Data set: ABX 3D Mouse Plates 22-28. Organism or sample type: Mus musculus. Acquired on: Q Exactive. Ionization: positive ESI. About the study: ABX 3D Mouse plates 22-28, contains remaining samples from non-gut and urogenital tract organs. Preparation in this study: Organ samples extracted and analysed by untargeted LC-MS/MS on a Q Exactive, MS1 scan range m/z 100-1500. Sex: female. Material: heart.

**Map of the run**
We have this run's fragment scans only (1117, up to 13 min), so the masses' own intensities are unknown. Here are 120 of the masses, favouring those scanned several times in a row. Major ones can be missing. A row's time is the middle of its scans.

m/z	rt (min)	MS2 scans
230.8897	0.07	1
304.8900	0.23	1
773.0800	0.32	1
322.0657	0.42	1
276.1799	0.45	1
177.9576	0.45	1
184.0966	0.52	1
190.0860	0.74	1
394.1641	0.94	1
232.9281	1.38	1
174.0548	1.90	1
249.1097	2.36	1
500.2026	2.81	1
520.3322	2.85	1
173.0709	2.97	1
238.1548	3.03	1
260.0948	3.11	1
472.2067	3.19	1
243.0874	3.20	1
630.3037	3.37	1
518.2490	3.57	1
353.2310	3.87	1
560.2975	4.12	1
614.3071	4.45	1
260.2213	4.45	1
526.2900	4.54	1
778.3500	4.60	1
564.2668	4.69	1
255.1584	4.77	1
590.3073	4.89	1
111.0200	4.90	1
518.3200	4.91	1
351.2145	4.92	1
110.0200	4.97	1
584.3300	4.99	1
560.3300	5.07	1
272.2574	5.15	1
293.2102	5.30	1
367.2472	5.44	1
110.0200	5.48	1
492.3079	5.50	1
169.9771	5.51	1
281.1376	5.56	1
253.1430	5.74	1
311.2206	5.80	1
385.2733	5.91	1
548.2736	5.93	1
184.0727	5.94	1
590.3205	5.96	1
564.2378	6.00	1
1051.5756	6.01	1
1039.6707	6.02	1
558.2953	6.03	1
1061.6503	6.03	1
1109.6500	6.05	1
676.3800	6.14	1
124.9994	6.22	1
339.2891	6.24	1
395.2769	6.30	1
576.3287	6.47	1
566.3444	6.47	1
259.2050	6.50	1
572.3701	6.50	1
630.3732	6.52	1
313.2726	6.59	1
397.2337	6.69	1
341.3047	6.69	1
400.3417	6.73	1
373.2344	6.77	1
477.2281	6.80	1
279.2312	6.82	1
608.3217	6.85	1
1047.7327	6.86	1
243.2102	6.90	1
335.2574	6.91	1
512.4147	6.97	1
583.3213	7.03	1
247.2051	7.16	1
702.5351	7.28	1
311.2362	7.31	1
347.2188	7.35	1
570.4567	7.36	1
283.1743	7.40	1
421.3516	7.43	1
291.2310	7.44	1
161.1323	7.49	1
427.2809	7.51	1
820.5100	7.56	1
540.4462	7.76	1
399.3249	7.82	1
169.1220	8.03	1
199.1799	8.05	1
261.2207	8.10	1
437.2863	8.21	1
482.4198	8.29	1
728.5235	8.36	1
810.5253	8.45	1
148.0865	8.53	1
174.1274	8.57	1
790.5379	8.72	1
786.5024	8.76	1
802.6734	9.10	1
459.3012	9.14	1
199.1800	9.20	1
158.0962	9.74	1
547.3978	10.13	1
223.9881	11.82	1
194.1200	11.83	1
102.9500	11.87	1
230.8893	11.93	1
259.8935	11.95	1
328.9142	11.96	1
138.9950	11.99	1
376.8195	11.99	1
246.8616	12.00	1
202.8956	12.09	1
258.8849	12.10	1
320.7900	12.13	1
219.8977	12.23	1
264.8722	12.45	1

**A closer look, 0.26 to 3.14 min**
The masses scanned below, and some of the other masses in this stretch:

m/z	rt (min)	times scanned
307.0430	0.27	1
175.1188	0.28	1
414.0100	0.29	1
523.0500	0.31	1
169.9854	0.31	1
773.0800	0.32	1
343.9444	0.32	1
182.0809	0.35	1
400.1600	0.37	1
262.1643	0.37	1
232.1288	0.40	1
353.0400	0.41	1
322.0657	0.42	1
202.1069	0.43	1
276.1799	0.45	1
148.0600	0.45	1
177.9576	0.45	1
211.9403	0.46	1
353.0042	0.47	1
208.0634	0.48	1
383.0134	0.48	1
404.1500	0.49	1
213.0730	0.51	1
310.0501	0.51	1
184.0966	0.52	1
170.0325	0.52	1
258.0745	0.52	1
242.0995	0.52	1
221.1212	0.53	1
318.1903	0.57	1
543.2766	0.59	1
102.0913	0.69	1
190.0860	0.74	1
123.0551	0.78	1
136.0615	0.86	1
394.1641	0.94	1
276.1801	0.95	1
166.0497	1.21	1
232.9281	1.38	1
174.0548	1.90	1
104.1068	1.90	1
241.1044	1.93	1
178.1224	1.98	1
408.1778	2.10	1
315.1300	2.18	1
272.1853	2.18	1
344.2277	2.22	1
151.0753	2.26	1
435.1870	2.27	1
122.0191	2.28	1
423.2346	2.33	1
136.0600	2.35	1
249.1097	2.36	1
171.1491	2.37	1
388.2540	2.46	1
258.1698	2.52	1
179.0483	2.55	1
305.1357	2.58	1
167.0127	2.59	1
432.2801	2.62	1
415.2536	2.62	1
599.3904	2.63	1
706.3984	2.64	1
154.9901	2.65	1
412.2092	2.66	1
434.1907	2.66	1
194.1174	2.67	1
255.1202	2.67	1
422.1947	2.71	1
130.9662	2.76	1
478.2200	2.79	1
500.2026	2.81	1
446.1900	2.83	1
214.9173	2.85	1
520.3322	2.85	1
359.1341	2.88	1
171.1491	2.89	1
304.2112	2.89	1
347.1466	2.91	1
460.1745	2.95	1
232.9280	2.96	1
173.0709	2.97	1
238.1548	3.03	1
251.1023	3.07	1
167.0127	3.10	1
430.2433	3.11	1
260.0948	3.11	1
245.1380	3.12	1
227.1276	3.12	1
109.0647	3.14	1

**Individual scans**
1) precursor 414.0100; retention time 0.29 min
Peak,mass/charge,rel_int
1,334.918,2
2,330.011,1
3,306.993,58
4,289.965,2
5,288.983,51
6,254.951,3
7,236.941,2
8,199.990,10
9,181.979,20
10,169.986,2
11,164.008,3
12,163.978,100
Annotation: Likely inorganic or metal-containing ion. (p = 0.65)

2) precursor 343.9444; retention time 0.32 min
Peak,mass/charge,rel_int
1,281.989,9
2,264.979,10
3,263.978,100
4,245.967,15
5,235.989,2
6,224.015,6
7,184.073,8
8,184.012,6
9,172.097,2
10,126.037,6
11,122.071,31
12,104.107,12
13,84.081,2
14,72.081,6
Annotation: Mass differences fit HPO3 to 263.978, H3PO4 to 245.967. By mass alone: 122.071 C6H8N3+, 104.107 C5H14NO+, 72.081 C4H10N+.

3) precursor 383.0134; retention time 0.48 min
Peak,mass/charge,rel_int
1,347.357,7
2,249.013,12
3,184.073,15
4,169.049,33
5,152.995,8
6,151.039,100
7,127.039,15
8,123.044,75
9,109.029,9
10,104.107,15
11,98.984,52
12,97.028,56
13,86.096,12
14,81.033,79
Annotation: By mass alone: 169.049 C8H9O4+, 127.039 C6H7O3+, 123.044 C7H7O2+, 97.028 C5H5O2+, 81.033 C5H5O+.

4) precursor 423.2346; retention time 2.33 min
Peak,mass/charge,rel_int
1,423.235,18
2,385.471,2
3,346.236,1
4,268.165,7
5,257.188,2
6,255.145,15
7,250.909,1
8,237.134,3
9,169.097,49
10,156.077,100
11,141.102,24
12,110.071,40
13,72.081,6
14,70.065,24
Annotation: C19H31N6O5+; most likely C19H30N6O5 as [M+H]+. No structure assigned. (p = 0.87). Class: Polypeptides.
Structure candidates for C19H30N6O5 [M+H]+, most likely first:
- CC(NC(=O)C1CCCN1)C(=O)NC(C(=O)NC(Cc1cnc[nH]1)C(=O)O)C(C)C (in silico) 13%
- CC(N)C(=O)N1CCCC1C(=O)NC(C(=O)NC(Cc1cnc[nH]1)C(=O)O)C(C)C (in silico) 8%
- something else 79%

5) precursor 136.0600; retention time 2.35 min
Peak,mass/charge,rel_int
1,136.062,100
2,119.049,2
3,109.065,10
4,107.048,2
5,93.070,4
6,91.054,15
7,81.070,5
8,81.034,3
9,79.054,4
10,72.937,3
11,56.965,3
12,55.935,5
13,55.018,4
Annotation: Not annotated.

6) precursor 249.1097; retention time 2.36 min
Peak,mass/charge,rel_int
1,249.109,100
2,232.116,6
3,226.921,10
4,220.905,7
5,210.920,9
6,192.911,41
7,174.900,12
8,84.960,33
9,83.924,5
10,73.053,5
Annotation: Likely inorganic or metal-containing ion. (p = 0.80)

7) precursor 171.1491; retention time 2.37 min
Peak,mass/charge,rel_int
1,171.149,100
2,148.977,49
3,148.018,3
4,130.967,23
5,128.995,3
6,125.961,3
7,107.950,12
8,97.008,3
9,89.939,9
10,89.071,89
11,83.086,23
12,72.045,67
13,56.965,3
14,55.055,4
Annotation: C9H19N2O+; most likely C9H18N2O as [M+H]+. No structure assigned. (p = 0.88).
Structure candidates for C9H18N2O [M+H]+, most likely first:
- 3-Cyclohexyl-1,1-dimethylurea, CN(C)C(=O)NC1CCCCC1 49%
- something else 51%

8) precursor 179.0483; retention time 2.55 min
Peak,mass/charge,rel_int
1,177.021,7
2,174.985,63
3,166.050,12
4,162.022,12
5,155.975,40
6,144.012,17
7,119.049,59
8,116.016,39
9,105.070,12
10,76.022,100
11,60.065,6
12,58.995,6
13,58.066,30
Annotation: Mass differences fit NH3 to 162.022, H2O + NH3 to 144.012. Tentatively Cys-gly, NC(CS)C(=O)NCC(=O)O or a related isomer (C5H10N2O3S, [M+H]+). (p = 0.52)

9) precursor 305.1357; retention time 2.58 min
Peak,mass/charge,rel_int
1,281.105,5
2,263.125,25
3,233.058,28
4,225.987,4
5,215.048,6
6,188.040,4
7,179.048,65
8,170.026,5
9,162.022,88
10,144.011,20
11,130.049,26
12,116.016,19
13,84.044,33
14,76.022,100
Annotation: Mass differences fit C2H2O to 263.125. Best ion formula, uncertain: C15H22NaO5+. This scan alone may not settle the call. Some main peaks are unassigned, so the spectrum may be mixed.

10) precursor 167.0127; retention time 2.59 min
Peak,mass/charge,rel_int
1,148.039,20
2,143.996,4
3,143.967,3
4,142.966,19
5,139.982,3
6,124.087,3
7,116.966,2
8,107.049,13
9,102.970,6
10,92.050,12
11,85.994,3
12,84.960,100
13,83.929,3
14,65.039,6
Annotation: Probably not a sample metabolite as such: calcium adduct ion, CaC5H7N2O2+. This scan alone may not settle the call. (p = 0.84)

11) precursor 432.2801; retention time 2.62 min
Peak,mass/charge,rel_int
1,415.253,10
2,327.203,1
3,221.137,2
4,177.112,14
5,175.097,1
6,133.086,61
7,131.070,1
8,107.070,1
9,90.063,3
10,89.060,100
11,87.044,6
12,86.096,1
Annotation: Likely Nonaethylene glycol, OCCOCCOCCOCCOCCOCCOCCOCCOCCO (C18H38O10, [M+NH4]+). (p = 0.88). Class: Organooxygen compounds.
Structure candidates for C18H38O10 [M+NH4]+, most likely first:
- Nonaethylene glycol, OCCOCCOCCOCCOCCOCCOCCOCCOCCO 88%
- something else 12%

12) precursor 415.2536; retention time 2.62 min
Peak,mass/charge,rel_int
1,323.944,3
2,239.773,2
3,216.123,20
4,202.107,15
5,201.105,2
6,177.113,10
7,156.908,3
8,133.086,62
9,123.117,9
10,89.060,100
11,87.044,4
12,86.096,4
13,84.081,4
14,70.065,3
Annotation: Appears at about the same time as scan 11, and the two masses fit one molecule, C18H38O10, as [M+NH4]+ there and [M+H]+ here. Likely Nonaethylene glycol, OCCOCCOCCOCCOCCOCCOCCOCCOCCO (C18H38O10, [M+H]+). (p = 0.73).
Structure candidates for C18H38O10 [M+H]+, most likely first:
- Nonaethylene glycol, OCCOCCOCCOCCOCCOCCOCCOCCOCCO 73%
- something else 27%

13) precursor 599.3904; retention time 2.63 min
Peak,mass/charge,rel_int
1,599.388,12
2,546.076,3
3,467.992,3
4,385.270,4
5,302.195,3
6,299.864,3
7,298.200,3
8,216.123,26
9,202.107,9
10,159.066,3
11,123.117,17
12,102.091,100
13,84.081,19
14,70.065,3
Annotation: By mass alone: 123.117 C9H15+, 102.091 C5H12NO+, 84.081 C5H10N+. Possible markers: 84.081 (lysine or pipecolate immonium). Ranked ion formulas (unconfirmed): C31H55N2O9+, score 0.10.

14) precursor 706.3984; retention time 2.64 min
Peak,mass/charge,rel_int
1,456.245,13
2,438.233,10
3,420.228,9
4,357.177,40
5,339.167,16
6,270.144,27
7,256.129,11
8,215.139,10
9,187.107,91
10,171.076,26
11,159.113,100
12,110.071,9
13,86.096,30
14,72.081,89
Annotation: Best ion formula, uncertain: C30H56N7O12+. This scan alone may not settle the call. (p = 0.73).
Structure candidates for C30H55N7O12 [M+H]+, most likely first:
- CC(C)CC(NC(=O)C(NC(=O)C(CO)NC(=O)C(NC(=O)C(NC(=O)C(N)CO)C(C)C)C(C)O)C(C)C)C(=O)NC(C(=O)O)C(C)O (in silico) 11%
- something else 89%

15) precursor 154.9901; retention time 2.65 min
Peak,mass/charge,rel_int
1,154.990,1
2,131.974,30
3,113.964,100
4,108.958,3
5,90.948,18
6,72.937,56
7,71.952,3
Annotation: Likely inorganic or metal-containing ion. (p = 0.80)

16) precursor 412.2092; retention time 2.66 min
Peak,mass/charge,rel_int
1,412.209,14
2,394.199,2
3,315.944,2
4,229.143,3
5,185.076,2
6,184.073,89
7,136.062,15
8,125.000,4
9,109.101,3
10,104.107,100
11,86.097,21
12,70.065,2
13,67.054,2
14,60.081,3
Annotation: A weak lead: LPC 9:1;O, C17H34NO8P, [M+H]+. (p = 0.75)

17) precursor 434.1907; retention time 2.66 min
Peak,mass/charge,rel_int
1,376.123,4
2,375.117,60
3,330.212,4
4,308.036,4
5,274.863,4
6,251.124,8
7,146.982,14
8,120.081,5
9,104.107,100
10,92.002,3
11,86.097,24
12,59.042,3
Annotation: Elutes with scan 16, and the two masses fit one molecule, C17H34NO8P, as [M+H]+ there and [M+Na]+ here. Mass differences fit C3H9N to 375.117. A weak lead: LPC 9:1;O, C17H34NO8P, [M+Na]+. (p = 0.50)

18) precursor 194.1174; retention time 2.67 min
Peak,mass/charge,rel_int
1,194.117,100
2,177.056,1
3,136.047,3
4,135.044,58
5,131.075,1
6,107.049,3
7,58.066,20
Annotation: Mass differences fit C3H9N to 135.044. Tentatively (4-carboxyphenyl)methyl-trimethylazanium, C[N+](C)(C)Cc1ccc(C(=O)O)cc1 (C11H16NO2, [M]+). (p = 0.58).
Structure candidates for C11H16NO2 [M]+, most likely first:
- (4-carboxyphenyl)methyl-trimethylazanium, C[N+](C)(C)Cc1ccc(C(=O)O)cc1 58%
- (3-carboxyphenyl)methyl-trimethylazanium, C[N+](C)(C)Cc1cccc(C(=O)O)c1 6%
- something else 36%

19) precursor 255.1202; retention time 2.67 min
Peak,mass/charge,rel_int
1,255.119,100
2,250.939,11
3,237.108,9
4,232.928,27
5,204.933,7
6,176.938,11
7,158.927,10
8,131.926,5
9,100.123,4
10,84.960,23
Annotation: Likely inorganic or metal-containing ion. (p = 0.80)

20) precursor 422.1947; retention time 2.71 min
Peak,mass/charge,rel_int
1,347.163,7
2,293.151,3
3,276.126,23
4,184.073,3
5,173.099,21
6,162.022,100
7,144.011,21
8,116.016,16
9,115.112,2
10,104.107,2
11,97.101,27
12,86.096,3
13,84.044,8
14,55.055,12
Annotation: C17H32N3O7S+; most likely C17H31N3O7S as [M+H]+. No structure assigned. (p = 0.82). Class: Carboxylic acids and derivatives. This scan alone may not settle the call.
Structure candidates for C17H31N3O7S [M+H]+, most likely first:
- CCCCC(CCO)SCC(NC(=O)CCC(N)C(=O)O)C(=O)NCC(=O)O (in silico) 9%
- CCCC(C)(CCO)SCC(NC(=O)CCC(N)C(=O)O)C(=O)NCC(=O)O 7%
- CCCCCC(CO)SCC(NC(=O)CCC(N)C(=O)O)C(=O)NCC(=O)O (in silico) 5%
- CCCCCC(O)CSCC(NC(=O)CCC(N)C(=O)O)C(=O)NCC(=O)O (in silico) 5%
- something else 74%

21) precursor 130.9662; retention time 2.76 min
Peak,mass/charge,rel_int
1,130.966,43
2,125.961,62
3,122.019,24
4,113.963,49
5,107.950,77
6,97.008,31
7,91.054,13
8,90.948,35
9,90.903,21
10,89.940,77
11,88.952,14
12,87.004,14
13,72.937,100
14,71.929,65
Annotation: Probably not a sample metabolite as such: iron adduct ion, FeC2H5NO2+. (p = 0.97)

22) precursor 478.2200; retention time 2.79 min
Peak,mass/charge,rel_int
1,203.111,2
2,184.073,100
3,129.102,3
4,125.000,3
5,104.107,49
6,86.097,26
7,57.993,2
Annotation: By mass alone: 104.107 C5H14NO+, 86.097 C5H12N+. Possible markers: 104.107 (choline).

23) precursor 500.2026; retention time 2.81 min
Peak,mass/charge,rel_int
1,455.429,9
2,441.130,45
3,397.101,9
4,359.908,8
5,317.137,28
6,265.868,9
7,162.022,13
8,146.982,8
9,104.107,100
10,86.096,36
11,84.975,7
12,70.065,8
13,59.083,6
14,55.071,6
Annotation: Mass differences fit C3H9N to 441.130. By mass alone: 104.107 C5H14NO+, 86.096 C5H12N+, 70.065 C4H8N+. Possible markers: 104.107 (choline), 86.096 (leucine or isoleucine immonium).

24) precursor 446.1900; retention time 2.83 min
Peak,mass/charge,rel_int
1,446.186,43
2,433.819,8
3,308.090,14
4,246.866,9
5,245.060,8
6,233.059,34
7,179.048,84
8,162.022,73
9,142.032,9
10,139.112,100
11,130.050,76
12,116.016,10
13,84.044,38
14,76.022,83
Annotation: C18H34NNaO8P+; most likely C18H34NO8P as [M+Na]+. No structure assigned. (p = 0.76) Class: Glycerophospholipids. Another ion of the same compound would help confirm this.

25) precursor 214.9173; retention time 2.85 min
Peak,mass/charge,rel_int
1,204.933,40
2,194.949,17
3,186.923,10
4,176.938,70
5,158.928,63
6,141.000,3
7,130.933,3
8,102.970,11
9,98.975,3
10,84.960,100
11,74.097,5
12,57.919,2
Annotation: Likely inorganic or metal-containing ion. (p = 0.80)

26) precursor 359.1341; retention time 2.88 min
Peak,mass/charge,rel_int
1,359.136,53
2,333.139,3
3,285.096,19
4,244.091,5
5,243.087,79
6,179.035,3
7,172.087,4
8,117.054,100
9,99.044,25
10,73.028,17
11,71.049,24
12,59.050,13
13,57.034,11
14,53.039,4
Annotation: Tentatively CC(=O)C(O)C(O)Cn1c2nc(=O)[nH]c(=O)c-2nc2cc(C)c(C)cc21 or a related isomer (C17H18N4O5, [M+H]+). (p = 0.50).
Structure candidates, most likely first:
- CC(=O)C(O)C(O)Cn1c2nc(=O)[nH]c(=O)c-2nc2cc(C)c(C)cc21 as [M+H]+ 17%
- Cc1cc2nc3c(=O)[nH]c(=O)nc-3n(CC3OCC(O)C3O)c2cc1C as [M+H]+ 15%
- Riboflavin, Cc1cc2nc3c(=O)[nH]c(=O)nc-3n(CC(O)C(O)C(O)CO)c2cc1C as [M+H-H2O]+ 5%
- Cc1cc2nc3c(=O)[nH]c(=O)nc-3n(CC(O)C3COCO3)c2cc1C as [M+H]+ 4%
- something else 59%

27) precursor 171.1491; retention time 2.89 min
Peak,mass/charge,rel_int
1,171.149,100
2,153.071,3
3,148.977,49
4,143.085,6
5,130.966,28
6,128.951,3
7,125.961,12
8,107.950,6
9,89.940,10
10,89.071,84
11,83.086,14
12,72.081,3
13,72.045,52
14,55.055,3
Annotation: Tentatively 3-Cyclohexyl-1,1-dimethylurea, CN(C)C(=O)NC1CCCCC1 (C9H18N2O, [M+H]+). (p = 0.59).
Structure candidates for C9H18N2O [M+H]+, most likely first:
- 3-Cyclohexyl-1,1-dimethylurea, CN(C)C(=O)NC1CCCCC1 59%
- something else 41%

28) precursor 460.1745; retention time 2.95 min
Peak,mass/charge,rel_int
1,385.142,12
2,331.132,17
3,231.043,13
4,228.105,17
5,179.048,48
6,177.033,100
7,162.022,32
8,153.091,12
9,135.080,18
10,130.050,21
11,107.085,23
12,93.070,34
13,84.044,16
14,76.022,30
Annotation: Mass differences fit C2H5NO2 to 385.142, C5H7NO3 to 331.132. Best ion formula, uncertain: C19H30N3O8S+. (p = 0.59).
Structure candidates for C19H29N3O8S [M+H]+, most likely first:
- CCC=CC=CC(CC(=O)O)SCC(NC(=O)CCC(N)C(=O)O)C(=O)NCC(=O)O (in silico) 18%
- something else 82%

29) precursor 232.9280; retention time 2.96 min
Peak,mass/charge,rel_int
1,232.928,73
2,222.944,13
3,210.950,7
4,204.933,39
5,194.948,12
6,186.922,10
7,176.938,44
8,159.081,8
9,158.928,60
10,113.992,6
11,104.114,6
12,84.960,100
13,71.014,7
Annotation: Likely inorganic or metal-containing ion. (p = 0.80)

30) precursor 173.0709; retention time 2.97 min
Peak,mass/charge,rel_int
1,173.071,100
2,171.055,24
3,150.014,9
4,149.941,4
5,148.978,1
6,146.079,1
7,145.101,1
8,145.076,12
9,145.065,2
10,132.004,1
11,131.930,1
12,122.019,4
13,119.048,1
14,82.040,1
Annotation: Mass differences fit CO to 145.076. The ion is C10H9N2O+.

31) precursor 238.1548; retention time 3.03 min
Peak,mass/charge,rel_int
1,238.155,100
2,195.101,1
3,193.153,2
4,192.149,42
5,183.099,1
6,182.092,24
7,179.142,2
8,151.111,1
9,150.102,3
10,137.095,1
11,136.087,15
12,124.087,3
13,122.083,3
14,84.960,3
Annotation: Mass differences fit CH2O2 to 192.149, C4H8 to 182.092. C12H20N3O2+; most likely C12H19N3O2 as [M+H]+. No structure assigned. (p = 0.84).
Structure candidates for C12H19N3O2 [M+H]+, most likely first:
- Cc1cc(C)nc(N(CC(=O)O)CC(C)C)n1 17%
- Cc1ncc(N(CC(=O)O)CC(C)C)nc1C 3%
- something else 80%

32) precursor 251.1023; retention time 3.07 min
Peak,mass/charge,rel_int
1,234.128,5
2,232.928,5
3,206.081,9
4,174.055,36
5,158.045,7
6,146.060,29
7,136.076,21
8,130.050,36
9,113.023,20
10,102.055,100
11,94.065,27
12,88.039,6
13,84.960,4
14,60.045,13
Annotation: Tentatively methyl 4-(2-aminophenyl)-2-formamido-4-oxobutanoate, COC(=O)C(CC(=O)c1ccccc1N)NC=O or a related isomer (C12H14N2O4, [M+H]+). (p = 0.51).
Structure candidates for C12H14N2O4 [M+H]+, most likely first:
- methyl 4-(2-aminophenyl)-2-formamido-4-oxobutanoate, COC(=O)C(CC(=O)c1ccccc1N)NC=O 34%
- something else 66%

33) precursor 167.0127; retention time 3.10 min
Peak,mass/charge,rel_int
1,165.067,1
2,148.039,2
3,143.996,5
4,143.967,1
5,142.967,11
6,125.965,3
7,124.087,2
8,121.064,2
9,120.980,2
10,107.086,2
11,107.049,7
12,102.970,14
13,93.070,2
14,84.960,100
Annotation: Probably not a sample metabolite as such: calcium adduct ion, CaC5H7N2O2+. (p = 0.86)

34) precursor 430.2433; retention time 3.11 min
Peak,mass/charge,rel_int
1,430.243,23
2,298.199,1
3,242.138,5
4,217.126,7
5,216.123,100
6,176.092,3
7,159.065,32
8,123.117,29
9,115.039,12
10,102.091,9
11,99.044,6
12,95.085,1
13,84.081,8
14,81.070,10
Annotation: Likely COC(=O)CCC(=O)OCCN1C(C)(C)CC(OC(=O)CCC(=O)OC)CC1(C)C (C21H35NO8, [M+H]+). (p = 0.78). Class: Carboxylic acids and derivatives.
Structure candidates for C21H35NO8 [M+H]+, most likely first:
- COC(=O)CCC(=O)OCCN1C(C)(C)CC(OC(=O)CCC(=O)OC)CC1(C)C 78%
- something else 22%

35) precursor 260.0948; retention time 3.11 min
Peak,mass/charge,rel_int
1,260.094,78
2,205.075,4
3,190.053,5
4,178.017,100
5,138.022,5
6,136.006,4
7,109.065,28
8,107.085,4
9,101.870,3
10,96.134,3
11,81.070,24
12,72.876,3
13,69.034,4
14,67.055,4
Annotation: By mass alone: 109.065 C7H9O+, 81.070 C6H9+. Ranked ion formulas (unconfirmed): C11H18NO4S+, score 0.63; C14H15ClN3+, score 0.17. The first would be C11H17NO4S as [M+H]+.

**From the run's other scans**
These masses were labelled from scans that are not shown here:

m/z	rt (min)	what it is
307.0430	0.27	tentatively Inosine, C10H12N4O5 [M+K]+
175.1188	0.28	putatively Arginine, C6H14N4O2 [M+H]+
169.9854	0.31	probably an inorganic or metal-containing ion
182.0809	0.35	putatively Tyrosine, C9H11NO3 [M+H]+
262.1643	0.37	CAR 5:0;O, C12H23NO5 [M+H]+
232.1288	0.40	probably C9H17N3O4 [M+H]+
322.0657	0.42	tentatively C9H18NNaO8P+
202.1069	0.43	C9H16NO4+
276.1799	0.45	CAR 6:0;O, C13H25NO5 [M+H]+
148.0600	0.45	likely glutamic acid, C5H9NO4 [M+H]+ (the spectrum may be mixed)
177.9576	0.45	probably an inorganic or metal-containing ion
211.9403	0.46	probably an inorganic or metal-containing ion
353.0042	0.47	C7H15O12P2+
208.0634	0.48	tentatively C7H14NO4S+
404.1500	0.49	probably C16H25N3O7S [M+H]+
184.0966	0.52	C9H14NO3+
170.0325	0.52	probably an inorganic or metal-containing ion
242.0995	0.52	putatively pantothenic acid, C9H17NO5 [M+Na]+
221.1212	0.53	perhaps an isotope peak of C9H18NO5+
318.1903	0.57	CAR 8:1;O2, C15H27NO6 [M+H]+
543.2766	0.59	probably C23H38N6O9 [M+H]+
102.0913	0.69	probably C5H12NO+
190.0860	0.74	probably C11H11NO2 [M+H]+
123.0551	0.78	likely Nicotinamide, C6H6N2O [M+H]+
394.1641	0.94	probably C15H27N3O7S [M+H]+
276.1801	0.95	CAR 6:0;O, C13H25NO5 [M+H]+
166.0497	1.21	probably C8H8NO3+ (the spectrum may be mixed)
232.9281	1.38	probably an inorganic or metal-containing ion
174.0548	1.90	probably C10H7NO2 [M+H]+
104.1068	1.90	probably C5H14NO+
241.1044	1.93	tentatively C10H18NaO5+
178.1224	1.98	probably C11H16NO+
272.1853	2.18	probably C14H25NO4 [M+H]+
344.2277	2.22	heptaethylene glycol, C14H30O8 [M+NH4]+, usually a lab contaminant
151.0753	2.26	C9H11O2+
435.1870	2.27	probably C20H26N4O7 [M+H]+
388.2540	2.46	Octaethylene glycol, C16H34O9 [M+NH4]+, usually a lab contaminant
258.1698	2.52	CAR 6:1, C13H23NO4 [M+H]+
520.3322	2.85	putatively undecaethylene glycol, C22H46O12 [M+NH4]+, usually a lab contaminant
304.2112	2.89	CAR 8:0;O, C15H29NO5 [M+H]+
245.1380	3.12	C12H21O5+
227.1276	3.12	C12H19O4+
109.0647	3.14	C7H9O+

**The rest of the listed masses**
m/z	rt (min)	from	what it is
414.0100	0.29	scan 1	probably an inorganic or metal-containing ion
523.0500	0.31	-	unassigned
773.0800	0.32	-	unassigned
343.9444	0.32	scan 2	unassigned
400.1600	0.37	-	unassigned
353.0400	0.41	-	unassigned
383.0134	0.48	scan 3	unassigned
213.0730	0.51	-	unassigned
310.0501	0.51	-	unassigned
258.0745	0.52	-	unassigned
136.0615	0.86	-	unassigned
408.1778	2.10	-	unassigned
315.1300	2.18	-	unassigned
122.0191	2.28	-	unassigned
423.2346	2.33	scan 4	probably C19H30N6O5 [M+H]+
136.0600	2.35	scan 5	unassigned
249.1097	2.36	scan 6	probably an inorganic or metal-containing ion
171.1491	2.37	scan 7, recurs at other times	probably C9H18N2O [M+H]+ (perhaps background, or a peak's tail)
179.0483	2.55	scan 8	tentatively Cys-gly or an isomer, C5H10N2O3S [M+H]+
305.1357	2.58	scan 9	tentatively C15H22NaO5+ (the spectrum may be mixed)
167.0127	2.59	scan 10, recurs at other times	probably a calcium adduct ion (perhaps background, or a peak's tail)
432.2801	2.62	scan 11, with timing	probably [M+NH4]+ of the molecule that gives 415.2536 (likely Nonaethylene glycol), usually a lab contaminant
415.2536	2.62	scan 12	likely Nonaethylene glycol, C18H38O10 [M+H]+, usually a lab contaminant
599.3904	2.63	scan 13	unassigned
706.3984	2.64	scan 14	tentatively C30H56N7O12+
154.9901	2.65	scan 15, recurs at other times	probably an inorganic or metal-containing ion (perhaps background, or a peak's tail)
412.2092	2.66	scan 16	tentatively LPC 9:1;O, C17H34NO8P [M+H]+
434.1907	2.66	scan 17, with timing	probably [M+Na]+ of the molecule that gives 412.2092 (tentatively LPC 9:1;O)
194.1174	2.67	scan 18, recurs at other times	tentatively (4-carboxyphenyl)methyl-trimethylazanium, C11H16NO2 [M]+, usually a lab contaminant (perhaps background, or a peak's tail)
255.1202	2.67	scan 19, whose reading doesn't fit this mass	unassigned
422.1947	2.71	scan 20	probably C17H31N3O7S [M+H]+
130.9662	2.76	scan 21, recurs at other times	probably an iron adduct ion (perhaps background, or a peak's tail)
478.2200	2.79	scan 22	unassigned
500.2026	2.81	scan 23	unassigned
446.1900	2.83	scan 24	probably C18H34NO8P [M+Na]+
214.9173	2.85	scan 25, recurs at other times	probably an inorganic or metal-containing ion (perhaps background, or a peak's tail)
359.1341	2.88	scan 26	tentatively CC(=O)C(O)C(O)Cn1c2nc(=O)[nH]c(=O)c-2nc2cc(C)c(C)cc21 or an isomer, C17H18N4O5 [M+H]+
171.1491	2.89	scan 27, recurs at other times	tentatively 3-Cyclohexyl-1,1-dimethylurea, C9H18N2O [M+H]+ (perhaps background, or a peak's tail)
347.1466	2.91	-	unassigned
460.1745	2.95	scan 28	tentatively C19H30N3O8S+
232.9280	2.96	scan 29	probably an inorganic or metal-containing ion
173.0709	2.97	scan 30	probably C10H9N2O+
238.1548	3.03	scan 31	probably C12H19N3O2 [M+H]+
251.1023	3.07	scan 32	tentatively methyl 4-(2-aminophenyl)-2-formamido-4-oxobutanoate or an isomer, C12H14N2O4 [M+H]+
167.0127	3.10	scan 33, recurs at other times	probably a calcium adduct ion (perhaps background, or a peak's tail)
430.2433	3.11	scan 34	likely COC(=O)CCC(=O)OCCN1C(C)(C)CC(OC(=O)CCC(=O)OC)CC1(C)C, C21H35NO8 [M+H]+, usually a lab contaminant
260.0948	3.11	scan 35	unassigned

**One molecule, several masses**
- At 2.62 min, 2 masses probably come from one molecule, likely Nonaethylene glycol (C18H38O10), usually a lab contaminant: 415.2536 [M+H]+ and 432.2801 [M+NH4]+.
- At 2.66 min, 2 masses probably come from one molecule, tentatively LPC 9:1;O (C17H34NO8P): 412.2092 [M+H]+ and 434.1907 [M+Na]+.